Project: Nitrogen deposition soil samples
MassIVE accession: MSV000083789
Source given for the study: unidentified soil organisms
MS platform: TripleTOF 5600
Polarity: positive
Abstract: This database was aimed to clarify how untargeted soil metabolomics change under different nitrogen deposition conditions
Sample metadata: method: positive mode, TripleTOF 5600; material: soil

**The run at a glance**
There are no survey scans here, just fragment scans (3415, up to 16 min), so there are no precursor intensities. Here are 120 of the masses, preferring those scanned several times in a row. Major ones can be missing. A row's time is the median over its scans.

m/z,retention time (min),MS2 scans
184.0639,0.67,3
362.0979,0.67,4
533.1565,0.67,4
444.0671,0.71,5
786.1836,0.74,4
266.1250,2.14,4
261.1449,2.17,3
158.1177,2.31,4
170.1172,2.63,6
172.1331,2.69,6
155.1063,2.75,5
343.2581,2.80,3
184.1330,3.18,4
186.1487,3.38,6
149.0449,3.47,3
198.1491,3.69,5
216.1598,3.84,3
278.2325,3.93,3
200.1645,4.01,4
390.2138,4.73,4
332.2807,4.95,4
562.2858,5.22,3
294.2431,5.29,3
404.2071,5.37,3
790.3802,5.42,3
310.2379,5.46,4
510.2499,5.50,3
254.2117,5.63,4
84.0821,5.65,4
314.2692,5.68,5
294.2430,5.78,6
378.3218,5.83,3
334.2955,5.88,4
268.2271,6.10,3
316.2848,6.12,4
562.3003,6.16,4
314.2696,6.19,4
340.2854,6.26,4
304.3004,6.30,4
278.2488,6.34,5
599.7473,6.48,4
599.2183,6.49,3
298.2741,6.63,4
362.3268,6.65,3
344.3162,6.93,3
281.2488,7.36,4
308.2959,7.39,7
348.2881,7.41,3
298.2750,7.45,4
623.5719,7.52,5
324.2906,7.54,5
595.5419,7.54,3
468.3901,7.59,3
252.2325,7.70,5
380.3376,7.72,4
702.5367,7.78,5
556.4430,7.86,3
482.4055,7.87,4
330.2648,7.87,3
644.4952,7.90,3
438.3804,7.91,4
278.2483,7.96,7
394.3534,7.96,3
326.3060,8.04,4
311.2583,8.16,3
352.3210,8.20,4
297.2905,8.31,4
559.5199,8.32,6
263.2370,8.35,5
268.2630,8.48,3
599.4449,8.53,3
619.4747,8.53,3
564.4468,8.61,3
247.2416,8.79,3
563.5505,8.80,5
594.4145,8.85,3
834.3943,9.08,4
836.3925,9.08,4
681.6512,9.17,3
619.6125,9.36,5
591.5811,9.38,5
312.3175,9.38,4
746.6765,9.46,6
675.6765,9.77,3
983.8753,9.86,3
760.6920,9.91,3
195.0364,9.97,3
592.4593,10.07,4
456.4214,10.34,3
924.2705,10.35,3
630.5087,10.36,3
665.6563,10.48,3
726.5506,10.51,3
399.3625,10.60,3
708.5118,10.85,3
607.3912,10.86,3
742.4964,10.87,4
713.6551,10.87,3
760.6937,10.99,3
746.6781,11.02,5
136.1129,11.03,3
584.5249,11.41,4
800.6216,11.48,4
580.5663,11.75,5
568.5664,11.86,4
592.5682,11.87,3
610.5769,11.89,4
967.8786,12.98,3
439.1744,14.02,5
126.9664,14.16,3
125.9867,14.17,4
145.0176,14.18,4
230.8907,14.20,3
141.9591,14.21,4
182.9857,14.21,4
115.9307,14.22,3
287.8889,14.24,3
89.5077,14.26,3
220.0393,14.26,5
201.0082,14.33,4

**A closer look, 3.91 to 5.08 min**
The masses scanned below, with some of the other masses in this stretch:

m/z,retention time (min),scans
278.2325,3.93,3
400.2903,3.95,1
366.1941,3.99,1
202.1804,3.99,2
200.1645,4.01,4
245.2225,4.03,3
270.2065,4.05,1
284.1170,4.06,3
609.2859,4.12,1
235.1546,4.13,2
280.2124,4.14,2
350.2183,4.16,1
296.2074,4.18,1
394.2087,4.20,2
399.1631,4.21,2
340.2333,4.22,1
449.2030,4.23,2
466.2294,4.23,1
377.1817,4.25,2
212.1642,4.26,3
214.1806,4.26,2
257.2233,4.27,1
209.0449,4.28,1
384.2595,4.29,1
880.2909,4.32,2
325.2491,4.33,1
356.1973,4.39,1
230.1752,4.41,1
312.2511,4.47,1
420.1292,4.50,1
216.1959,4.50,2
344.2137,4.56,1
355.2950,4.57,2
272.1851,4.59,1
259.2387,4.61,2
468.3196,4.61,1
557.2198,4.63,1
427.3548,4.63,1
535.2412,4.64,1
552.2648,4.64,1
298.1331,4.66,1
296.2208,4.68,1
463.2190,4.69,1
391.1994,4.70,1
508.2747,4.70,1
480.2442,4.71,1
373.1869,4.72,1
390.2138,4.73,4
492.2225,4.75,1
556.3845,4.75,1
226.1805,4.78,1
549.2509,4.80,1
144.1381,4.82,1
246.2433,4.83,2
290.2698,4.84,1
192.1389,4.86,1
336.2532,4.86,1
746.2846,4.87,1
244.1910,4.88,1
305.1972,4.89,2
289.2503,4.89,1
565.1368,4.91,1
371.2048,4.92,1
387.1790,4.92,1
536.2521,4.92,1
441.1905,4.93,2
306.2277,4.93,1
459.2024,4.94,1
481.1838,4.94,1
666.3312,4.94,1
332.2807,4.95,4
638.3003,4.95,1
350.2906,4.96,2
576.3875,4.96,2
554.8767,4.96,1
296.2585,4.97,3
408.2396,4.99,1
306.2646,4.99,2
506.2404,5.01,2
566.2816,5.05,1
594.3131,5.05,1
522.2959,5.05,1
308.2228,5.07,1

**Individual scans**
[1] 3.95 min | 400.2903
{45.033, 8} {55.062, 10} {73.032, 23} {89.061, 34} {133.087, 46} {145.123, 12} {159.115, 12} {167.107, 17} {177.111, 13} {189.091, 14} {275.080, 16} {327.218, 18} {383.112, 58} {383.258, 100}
Tentative composition C18H42NO8+. This spectrum alone may not be enough to confirm it. Some main peaks are unassigned, so the spectrum may be mixed.

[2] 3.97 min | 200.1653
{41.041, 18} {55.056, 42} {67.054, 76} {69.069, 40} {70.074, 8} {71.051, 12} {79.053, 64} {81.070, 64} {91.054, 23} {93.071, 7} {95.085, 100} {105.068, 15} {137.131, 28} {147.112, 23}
Ion formula C11H22NO2+; adduct and structure open.

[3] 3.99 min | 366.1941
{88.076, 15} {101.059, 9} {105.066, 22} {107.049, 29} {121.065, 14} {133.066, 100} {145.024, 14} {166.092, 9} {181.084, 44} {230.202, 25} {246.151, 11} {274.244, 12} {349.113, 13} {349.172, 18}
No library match. No confident formula. By mass alone: 88.076 C4H10NO+.

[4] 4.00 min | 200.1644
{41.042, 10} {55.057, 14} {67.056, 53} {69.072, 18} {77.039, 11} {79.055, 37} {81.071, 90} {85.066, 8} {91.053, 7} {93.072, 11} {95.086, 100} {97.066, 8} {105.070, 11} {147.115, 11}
Assigned ions: 95.086 C7H11+, 81.071 C6H9+. Ion formula C11H22NO2+; adduct and structure open.

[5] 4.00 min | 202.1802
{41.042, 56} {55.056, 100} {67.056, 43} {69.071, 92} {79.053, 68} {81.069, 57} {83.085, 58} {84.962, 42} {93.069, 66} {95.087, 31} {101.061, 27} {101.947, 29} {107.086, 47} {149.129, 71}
Assigned product ions: 93.069 C7H9+, 79.053 C6H7+, 69.071 C5H9+, 55.056 C4H7+. Ion C11H24NO2+, likely [M+H]+ of C11H23NO2; structure open.
Possible structures for C11H23NO2 [M+H]+ (probability): 0.37 11-hydroxyundecanamide, NC(=O)CCCCCCCCCCO; 0.06 3-hydroxyundecanamide, CCCCCCCCC(O)CC(N)=O; 0.57 something else

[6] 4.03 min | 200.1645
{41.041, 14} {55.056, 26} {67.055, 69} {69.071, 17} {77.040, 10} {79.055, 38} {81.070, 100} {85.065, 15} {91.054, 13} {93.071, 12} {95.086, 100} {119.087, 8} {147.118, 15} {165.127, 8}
Fragment formulas: 95.086 C7H11+, 81.070 C6H9+. Ion formula C11H22NO2+; adduct and structure open.

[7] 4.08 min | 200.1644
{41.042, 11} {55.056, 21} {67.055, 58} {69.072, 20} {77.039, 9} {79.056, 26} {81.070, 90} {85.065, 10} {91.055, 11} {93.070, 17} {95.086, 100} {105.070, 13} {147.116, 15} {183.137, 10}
Fragment formulas: 95.086 C7H11+, 81.070 C6H9+. Ion formula C11H22NO2+; adduct and structure open.

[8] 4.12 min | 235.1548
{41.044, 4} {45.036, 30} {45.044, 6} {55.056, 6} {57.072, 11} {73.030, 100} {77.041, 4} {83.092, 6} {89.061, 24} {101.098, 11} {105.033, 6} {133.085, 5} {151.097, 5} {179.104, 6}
Peaks explained: 89.061 C4H9O2+, 73.030 C3H5O2+. Ion C11H23O5+, likely [M+H]+ of C11H22O5; structure open. Class: Carboxylic acids and derivatives.
Possible structures for C11H22O5 [M+H]+ (probability): 0.20 2-[2-(2-butoxyethoxy)ethoxy]ethyl formate, CCCCOCCOCCOCCOC=O; 0.80 something else

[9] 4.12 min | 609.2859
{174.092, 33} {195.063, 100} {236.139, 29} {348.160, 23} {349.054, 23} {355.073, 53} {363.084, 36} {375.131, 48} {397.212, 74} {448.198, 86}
Peaks explained: 448.198 C23H30NO8+, 397.212 C23H29N2O4+, 195.063 C5H11N2O6+, 174.092 C11H12NO+. [M+H]+ of C33H40N2O9; best candidate, uncertain: Reserpine, COC(=O)C1C2CC3c4[nH]c5cc(OC)ccc5c4CCN3CC2CC(OC(=O)c2cc(OC)c(OC)c(OC)c2)C1OC.
Possible structures for C33H40N2O9 [M+H]+ (probability): 0.53 Reserpine, COC(=O)C1C2CC3c4[nH]c5cc(OC)ccc5c4CCN3CC2CC(OC(=O)c2cc(OC)c(OC)c(OC)c2)C1OC; 0.12 Methoserpidine, COC(=O)C1C2CC3c4[nH]c5ccc(OC)cc5c4CCN3CC2CC(OC(=O)c2cc(OC)c(OC)c(OC)c2)C1OC; 0.35 something else

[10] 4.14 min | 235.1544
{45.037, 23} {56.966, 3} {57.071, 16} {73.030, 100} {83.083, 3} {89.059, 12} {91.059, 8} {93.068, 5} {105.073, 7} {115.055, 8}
Fragments: 89.059 C4H9O2+, 73.030 C3H5O2+, 57.071 C4H9+. Ion C11H23O5+, likely [M+H]+ of C11H22O5; structure open. Class: Carboxylic acids and derivatives.
Possible structures for C11H22O5 [M+H]+ (probability): 0.20 2-[2-(2-butoxyethoxy)ethoxy]ethyl formate, CCCCOCCOCCOCCOC=O; 0.80 something else

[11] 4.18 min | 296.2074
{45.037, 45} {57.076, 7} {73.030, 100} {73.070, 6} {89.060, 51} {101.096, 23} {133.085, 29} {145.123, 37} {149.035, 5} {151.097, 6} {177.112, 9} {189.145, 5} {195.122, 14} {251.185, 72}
Fragments: 251.185 C12H27O5+, 195.122 C8H19O5+, 145.123 C8H17O2+, 101.096 C6H13O+, 89.060 C4H9O2+, 73.030 C3H5O2+. Ion C13H30NO6+, likely [M+NH4]+ of C13H26O6; structure open.
Possible structures for C13H26O6 [M+NH4]+ (probability): 0.22 CCCCOCCOCCOCCOCCOC=O (in silico); 0.78 something else

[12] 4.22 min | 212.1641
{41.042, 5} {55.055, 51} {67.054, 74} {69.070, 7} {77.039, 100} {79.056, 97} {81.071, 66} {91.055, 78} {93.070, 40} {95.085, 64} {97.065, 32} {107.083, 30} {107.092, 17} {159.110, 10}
Fragments: 91.055 C7H7+, 81.071 C6H9+, 77.039 C6H5+, 67.054 C5H7+. Ion formula C12H22NO2+; adduct and structure open.

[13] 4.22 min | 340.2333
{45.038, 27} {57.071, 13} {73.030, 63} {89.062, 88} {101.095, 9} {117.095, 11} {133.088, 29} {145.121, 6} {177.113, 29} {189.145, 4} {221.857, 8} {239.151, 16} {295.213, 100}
Peaks explained: 295.213 C14H31O6+, 73.030 C3H5O2+. Ion C15H34NO7+, likely [M+NH4]+ of C15H30O7; structure open.
Possible structures for C15H30O7 [M+NH4]+ (probability): 0.23 CCCCOCCOCCOCCOCCOCCOC=O (in silico); 0.77 something else

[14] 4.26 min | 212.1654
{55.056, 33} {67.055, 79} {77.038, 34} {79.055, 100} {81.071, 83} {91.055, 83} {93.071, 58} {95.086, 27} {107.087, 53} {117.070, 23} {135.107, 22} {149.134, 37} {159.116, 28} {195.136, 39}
Ion formula C12H22NO2+; adduct and structure open.

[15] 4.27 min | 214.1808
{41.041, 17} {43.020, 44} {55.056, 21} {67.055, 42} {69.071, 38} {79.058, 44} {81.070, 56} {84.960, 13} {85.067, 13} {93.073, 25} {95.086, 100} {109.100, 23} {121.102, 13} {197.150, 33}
Fragment formulas: 95.086 C7H11+, 81.070 C6H9+. Ion formula C12H24NO2+; adduct and structure open.

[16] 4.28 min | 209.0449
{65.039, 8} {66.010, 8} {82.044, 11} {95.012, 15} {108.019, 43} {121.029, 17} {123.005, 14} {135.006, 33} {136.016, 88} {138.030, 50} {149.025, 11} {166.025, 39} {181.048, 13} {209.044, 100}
Tentative composition C10H9O5+. This spectrum alone may not be enough to confirm it.

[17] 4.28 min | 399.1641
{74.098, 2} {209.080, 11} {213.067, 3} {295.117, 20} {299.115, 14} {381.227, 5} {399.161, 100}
Ion C17H28NaO9+, likely [M+Na]+ of C17H28O9; structure open. Class: Carboxylic acids and derivatives.
Possible structures for C17H28O9 [M+Na]+ (probability): 0.20 COC(=O)CC(C)OC(=O)CC(C)OC(=O)CC(C)OC(=O)CC(C)O (in silico); 0.80 something else

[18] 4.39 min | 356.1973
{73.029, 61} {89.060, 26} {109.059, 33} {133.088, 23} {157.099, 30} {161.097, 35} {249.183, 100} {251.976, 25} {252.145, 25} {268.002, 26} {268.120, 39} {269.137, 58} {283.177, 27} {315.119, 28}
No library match. No confident formula. By mass alone: 89.060 C4H9O2+, 73.029 C3H5O2+. Commonly read as 89.060 (polyethylene glycol unit), though other structures fit.

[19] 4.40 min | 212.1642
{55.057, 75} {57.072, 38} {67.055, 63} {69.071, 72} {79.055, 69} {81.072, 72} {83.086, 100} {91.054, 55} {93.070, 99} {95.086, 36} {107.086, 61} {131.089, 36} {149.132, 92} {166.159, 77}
Fragment formulas: 149.132 C11H17+, 93.070 C7H9+, 83.086 C6H11+. Level 3: related to the [M+H-H2O]+ ion of Dodecanedioic acid, O=C(O)CCCCCCCCCCC(=O)O, with +HN -O (-0.9840 Da). That gives C12H22NO2+. The link is tentative.

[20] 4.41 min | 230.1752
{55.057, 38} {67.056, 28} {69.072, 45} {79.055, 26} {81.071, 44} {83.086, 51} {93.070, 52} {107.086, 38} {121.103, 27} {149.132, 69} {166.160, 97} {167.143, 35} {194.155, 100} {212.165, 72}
Peaks explained: 212.165 C12H22NO2+, 194.155 C12H20NO+, 166.160 C11H20N+, 149.132 C11H17+, 93.070 C7H9+, 83.086 C6H11+. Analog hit: Dodecanedioic acid | O=C(O)CCCCCCCCCCC(=O)O | [M+H]+ | delta -0.9840 | +HN -O. So [M+H]+ of C12H23NO3. The formula is firmer than the structure.

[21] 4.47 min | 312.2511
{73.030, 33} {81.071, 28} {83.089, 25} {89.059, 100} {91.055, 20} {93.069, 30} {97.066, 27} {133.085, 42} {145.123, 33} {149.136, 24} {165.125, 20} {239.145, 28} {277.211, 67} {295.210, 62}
Tentative composition C18H34NO3+. Another ion of the same compound would help confirm this.

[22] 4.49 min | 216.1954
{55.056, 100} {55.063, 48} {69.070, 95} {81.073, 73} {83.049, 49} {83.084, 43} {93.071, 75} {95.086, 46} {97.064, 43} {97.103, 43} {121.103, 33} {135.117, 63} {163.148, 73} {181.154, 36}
Peaks explained: 163.148 C12H19+, 135.117 C10H15+, 93.071 C7H9+, 83.049 C5H7O+, 69.070 C5H9+, 55.056 C4H7+. Ion formula C12H26NO2+; adduct and structure open.

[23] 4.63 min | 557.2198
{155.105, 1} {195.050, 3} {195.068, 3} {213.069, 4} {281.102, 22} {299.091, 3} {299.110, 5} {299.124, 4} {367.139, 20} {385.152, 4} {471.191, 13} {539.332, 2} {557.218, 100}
Fragment formulas: 471.191 C22H31O11+, 299.124 C16H20NaO4+. [M+Na]+ of C24H38O13, probably CC(O)CC(=O)OC(C)CC(=O)OC(C)CC(=O)OC(C)CC(=O)OC(C)CC(=O)OC(C)CC(=O)O. Class: Carboxylic acids and derivatives.
Possible structures for C24H38O13 [M+Na]+ (probability): 0.77 CC(O)CC(=O)OC(C)CC(=O)OC(C)CC(=O)OC(C)CC(=O)OC(C)CC(=O)OC(C)CC(=O)O; 0.23 something else

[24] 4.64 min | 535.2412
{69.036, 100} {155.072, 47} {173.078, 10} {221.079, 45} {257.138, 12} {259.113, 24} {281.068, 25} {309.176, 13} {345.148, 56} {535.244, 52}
Elutes with scan 23, and together they fit one molecule, C24H38O13, as [M+Na]+ there and [M+H]+ here. The ion is then C24H39O13+.

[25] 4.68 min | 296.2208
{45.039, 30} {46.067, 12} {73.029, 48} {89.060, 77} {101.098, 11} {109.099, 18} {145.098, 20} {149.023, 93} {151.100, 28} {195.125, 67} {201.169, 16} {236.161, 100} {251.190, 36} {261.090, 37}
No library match. No confident formula. By mass alone: 89.060 C4H9O2+, 73.029 C3H5O2+. Commonly read as 89.060 (polyethylene glycol unit), though other structures fit.

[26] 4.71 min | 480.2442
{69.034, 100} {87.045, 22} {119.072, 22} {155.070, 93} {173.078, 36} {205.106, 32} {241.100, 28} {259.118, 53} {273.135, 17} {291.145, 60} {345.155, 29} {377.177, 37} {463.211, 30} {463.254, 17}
Peaks explained: 291.145 C13H23O7+, 155.070 C8H11O3+, 69.034 C4H5O+. Ion C21H38NO11+, likely [M+NH4]+ of C21H34O11; structure open. Class: Carboxylic acids and derivatives.
Possible structures for C21H34O11 [M+NH4]+ (probability): 0.20 COC(=O)CC(C)OC(=O)CC(C)OC(=O)CC(C)OC(=O)CC(C)OC(=O)CC(C)O (in silico); 0.80 something else

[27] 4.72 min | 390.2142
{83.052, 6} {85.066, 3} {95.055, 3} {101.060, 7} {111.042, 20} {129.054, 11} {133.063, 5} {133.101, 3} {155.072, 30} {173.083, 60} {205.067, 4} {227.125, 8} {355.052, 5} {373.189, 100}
Assigned product ions: 373.189 C18H29O8+, 173.083 C8H13O4+. Ion C18H32NO8+, likely [M+NH4]+ of C18H28O8; structure open. Class: Carboxylic acids and derivatives.
Possible structures for C18H28O8 [M+NH4]+ (probability): 0.11 O=C1CCCCC(=O)OCCOC(=O)CCCCC(=O)OCCCCO1 (in silico); 0.89 something else

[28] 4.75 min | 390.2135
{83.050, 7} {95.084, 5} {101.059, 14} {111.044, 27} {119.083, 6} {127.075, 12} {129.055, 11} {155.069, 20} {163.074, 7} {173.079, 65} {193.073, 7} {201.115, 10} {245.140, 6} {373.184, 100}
Assigned product ions: 373.184 C18H29O8+, 155.069 C8H11O3+, 111.044 C6H7O2+, 101.059 C5H9O2+. Ion C18H32NO8+, likely [M+NH4]+ of C18H28O8; structure open. Class: Carboxylic acids and derivatives.
Possible structures for C18H28O8 [M+NH4]+ (probability): 0.11 O=C1CCCCC(=O)OCCOC(=O)CCCCC(=O)OCCCCO1 (in silico); 0.89 something else

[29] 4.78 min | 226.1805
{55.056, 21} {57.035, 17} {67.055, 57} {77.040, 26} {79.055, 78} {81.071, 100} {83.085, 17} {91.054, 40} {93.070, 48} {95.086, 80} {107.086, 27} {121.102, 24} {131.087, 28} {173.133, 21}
Fragment formulas: 95.086 C7H11+, 81.071 C6H9+, 79.055 C6H7+. Ion formula C13H24NO2+; adduct and structure open.

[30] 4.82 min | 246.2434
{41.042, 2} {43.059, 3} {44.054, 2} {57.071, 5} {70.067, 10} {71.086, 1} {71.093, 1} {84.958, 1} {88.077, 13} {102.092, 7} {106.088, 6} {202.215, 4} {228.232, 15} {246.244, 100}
Peaks explained: 228.232 C14H30NO+, 71.086 C5H11+, 57.071 C4H9+. Ion formula C14H32NO2+; adduct and structure open.

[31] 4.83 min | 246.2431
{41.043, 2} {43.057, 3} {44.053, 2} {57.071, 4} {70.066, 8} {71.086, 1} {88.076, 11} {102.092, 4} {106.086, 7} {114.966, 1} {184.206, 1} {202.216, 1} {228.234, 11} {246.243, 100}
Assigned product ions: 228.234 C14H30NO+, 202.216 C12H28NO+, 184.206 C12H26N+, 57.071 C4H9+. Ion formula C14H32NO2+; adduct and structure open.

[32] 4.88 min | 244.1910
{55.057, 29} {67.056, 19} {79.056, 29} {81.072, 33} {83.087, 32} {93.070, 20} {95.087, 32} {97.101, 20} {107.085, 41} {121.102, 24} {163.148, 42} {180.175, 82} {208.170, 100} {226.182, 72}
Assigned product ions: 226.182 C13H24NO2+, 208.170 C13H22NO+, 180.175 C12H22N+, 163.148 C12H19+, 107.085 C8H11+, 81.072 C6H9+. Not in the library, but it fragments like Brassylic acid (O=C(O)CCCCCCCCCCCC(=O)O) offset by -0.9840 = +HN -O. Formula C13H25NO3, [M+H]+. Probably O replaced by NH (such as acid to amide); the site is not known. Treat the relationship as a lead only.

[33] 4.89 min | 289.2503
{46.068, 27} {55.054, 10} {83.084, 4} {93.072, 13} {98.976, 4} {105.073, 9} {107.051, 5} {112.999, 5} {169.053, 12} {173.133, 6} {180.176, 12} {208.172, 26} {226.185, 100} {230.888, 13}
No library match. No confident formula. By mass alone: 55.054 C4H7+.

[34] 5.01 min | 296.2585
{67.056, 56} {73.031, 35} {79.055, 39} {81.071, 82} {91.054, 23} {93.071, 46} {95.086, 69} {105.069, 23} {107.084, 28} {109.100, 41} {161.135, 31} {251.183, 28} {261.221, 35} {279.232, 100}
Assigned ions: 279.232 C18H31O2+, 109.100 C8H13+, 95.086 C7H11+, 93.071 C7H9+, 81.071 C6H9+, 67.056 C5H7+. Ion formula C18H34NO2+; adduct and structure open.

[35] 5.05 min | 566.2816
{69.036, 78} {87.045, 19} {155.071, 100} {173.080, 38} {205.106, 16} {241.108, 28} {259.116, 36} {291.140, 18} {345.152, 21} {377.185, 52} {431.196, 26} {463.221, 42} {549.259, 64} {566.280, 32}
Assigned ions: 549.259 C25H41O13+, 463.221 C21H35O11+, 377.185 C17H29O9+, 259.116 C12H19O6+, 173.080 C8H13O4+, 155.071 C8H11O3+. Ion formula C25H44NO13+; adduct and structure open.

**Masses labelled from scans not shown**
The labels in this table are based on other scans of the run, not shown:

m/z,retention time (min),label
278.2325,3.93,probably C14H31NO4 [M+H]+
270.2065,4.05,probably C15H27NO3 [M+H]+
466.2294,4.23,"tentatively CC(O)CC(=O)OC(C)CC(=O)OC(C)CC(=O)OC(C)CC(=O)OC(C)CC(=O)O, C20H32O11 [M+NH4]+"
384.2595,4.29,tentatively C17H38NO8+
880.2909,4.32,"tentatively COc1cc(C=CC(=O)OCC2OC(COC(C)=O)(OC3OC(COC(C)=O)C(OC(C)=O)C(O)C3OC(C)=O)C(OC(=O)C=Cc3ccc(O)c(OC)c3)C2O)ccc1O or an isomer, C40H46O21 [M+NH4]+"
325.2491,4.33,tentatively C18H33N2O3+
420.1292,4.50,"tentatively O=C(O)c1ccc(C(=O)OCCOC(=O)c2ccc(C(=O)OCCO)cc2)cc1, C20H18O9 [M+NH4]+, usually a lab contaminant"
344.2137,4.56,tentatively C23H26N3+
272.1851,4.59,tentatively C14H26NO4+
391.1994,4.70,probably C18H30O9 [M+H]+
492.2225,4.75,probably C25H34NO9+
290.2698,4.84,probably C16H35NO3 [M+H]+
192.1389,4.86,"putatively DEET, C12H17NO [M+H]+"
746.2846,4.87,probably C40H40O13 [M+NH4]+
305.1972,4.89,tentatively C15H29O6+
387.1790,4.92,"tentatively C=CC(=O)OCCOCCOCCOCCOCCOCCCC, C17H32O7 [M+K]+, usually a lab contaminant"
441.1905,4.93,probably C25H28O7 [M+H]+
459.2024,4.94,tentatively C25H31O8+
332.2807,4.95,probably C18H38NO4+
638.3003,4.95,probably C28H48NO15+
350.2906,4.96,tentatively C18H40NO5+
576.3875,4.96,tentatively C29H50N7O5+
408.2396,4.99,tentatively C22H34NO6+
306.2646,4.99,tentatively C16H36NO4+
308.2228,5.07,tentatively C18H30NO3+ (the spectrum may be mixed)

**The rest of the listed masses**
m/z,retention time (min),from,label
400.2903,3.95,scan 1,tentatively C18H42NO8+ (the spectrum may be mixed)
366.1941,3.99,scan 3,unlabelled
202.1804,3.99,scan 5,probably C11H23NO2 [M+H]+
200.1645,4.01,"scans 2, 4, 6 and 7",C11H22NO2+
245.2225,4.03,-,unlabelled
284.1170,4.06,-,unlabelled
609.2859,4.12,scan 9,"tentatively Reserpine, C33H40N2O9 [M+H]+, often an added standard"
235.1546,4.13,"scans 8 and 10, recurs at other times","probably C11H22O5 [M+H]+ (perhaps background, or a peak's tail)"
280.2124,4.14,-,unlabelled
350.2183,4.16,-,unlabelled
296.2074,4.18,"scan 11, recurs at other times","probably C13H26O6 [M+NH4]+ (perhaps background, or a peak's tail)"
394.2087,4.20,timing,probably [M+NH4]+ of the molecule that gives 399.1631 (C17H28O9)
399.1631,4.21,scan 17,probably C17H28O9 [M+Na]+
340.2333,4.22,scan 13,probably C15H30O7 [M+NH4]+
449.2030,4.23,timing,probably [M+H]+ of the molecule that gives 466.2294 (C20H32O11)
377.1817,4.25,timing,probably [M+H]+ of the molecule that gives 399.1631 (C17H28O9)
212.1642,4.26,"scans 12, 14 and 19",C12H22NO2+
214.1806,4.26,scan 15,C12H24NO2+
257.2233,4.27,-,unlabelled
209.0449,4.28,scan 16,tentatively C10H9O5+
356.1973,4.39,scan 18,unlabelled
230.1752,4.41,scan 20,probably C12H23NO3 [M+H]+
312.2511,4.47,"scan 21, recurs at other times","tentatively C18H34NO3+ (perhaps background, or a peak's tail)"
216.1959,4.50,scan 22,C12H26NO2+
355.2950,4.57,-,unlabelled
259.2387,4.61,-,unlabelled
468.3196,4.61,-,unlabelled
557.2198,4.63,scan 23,"likely CC(O)CC(=O)OC(C)CC(=O)OC(C)CC(=O)OC(C)CC(=O)OC(C)CC(=O)OC(C)CC(=O)O, C24H38O13 [M+Na]+, usually a lab contaminant"
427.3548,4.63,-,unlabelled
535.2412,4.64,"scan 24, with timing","probably [M+H]+ of the molecule that gives 557.2198 (C24H38O13), usually a lab contaminant"
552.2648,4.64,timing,"probably [M+NH4]+ of the molecule that gives 557.2198 (C24H38O13), usually a lab contaminant"
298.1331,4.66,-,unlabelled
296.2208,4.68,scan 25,unlabelled
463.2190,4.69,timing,probably [M+H]+ of the molecule that gives 480.2442 (C21H34O11)
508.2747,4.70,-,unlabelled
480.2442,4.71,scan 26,probably C21H34O11 [M+NH4]+
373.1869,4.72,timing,probably [M+H]+ of the molecule that gives 390.2138 (C18H28O8)
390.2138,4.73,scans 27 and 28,probably C18H28O8 [M+NH4]+
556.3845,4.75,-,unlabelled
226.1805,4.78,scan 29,C13H24NO2+
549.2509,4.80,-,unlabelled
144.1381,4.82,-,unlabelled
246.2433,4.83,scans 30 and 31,C14H32NO2+
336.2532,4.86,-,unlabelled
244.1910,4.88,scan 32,probably C13H25NO3 [M+H]+
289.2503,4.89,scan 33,unlabelled
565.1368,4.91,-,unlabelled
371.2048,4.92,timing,"probably [M+Na]+ of the molecule that gives 387.1790 (tentatively C=CC(=O)OCCOCCOCCOCCOCCOCCCC), usually a lab contaminant"
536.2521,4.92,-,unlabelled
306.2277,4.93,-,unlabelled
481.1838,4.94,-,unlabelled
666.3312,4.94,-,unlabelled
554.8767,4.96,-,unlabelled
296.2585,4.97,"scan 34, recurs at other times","C18H34NO2+ (perhaps background, or a peak's tail)"
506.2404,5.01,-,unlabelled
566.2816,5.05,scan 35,C25H44NO13+
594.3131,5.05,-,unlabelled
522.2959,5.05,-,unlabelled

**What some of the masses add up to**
- At 4.21 min, 3 masses probably come from one molecule, C17H28O9: 399.1631 [M+Na]+, 377.1817 [M+H]+ and 394.2087 [M+NH4]+.
- At 4.23 min, 2 masses probably come from one molecule, tentatively CC(O)CC(=O)OC(C)CC(=O)OC(C)CC(=O)OC(C)CC(=O)OC(C)CC(=O)O (C20H32O11): 466.2294 [M+NH4]+ and 449.2030 [M+H]+.
- At 4.63 min, 3 masses probably come from one molecule, likely CC(O)CC(=O)OC(C)CC(=O)OC(C)CC(=O)OC(C)CC(=O)OC(C)CC(=O)OC(C)CC(=O)O (C24H38O13), usually a lab contaminant: 557.2198 [M+Na]+, 535.2412 [M+H]+ and 552.2648 [M+NH4]+.
- At 4.71 min, 2 masses probably come from one molecule, C21H34O11: 480.2442 [M+NH4]+ and 463.2190 [M+H]+.
- At 4.73 min, 2 masses probably come from one molecule, C18H28O8: 390.2138 [M+NH4]+ and 373.1869 [M+H]+.
- At 4.92 min, 2 masses probably come from one molecule, tentatively C=CC(=O)OCCOCCOCCOCCOCCOCCCC (C17H32O7), usually a lab contaminant: 387.1790 [M+K]+ and 371.2048 [M+Na]+.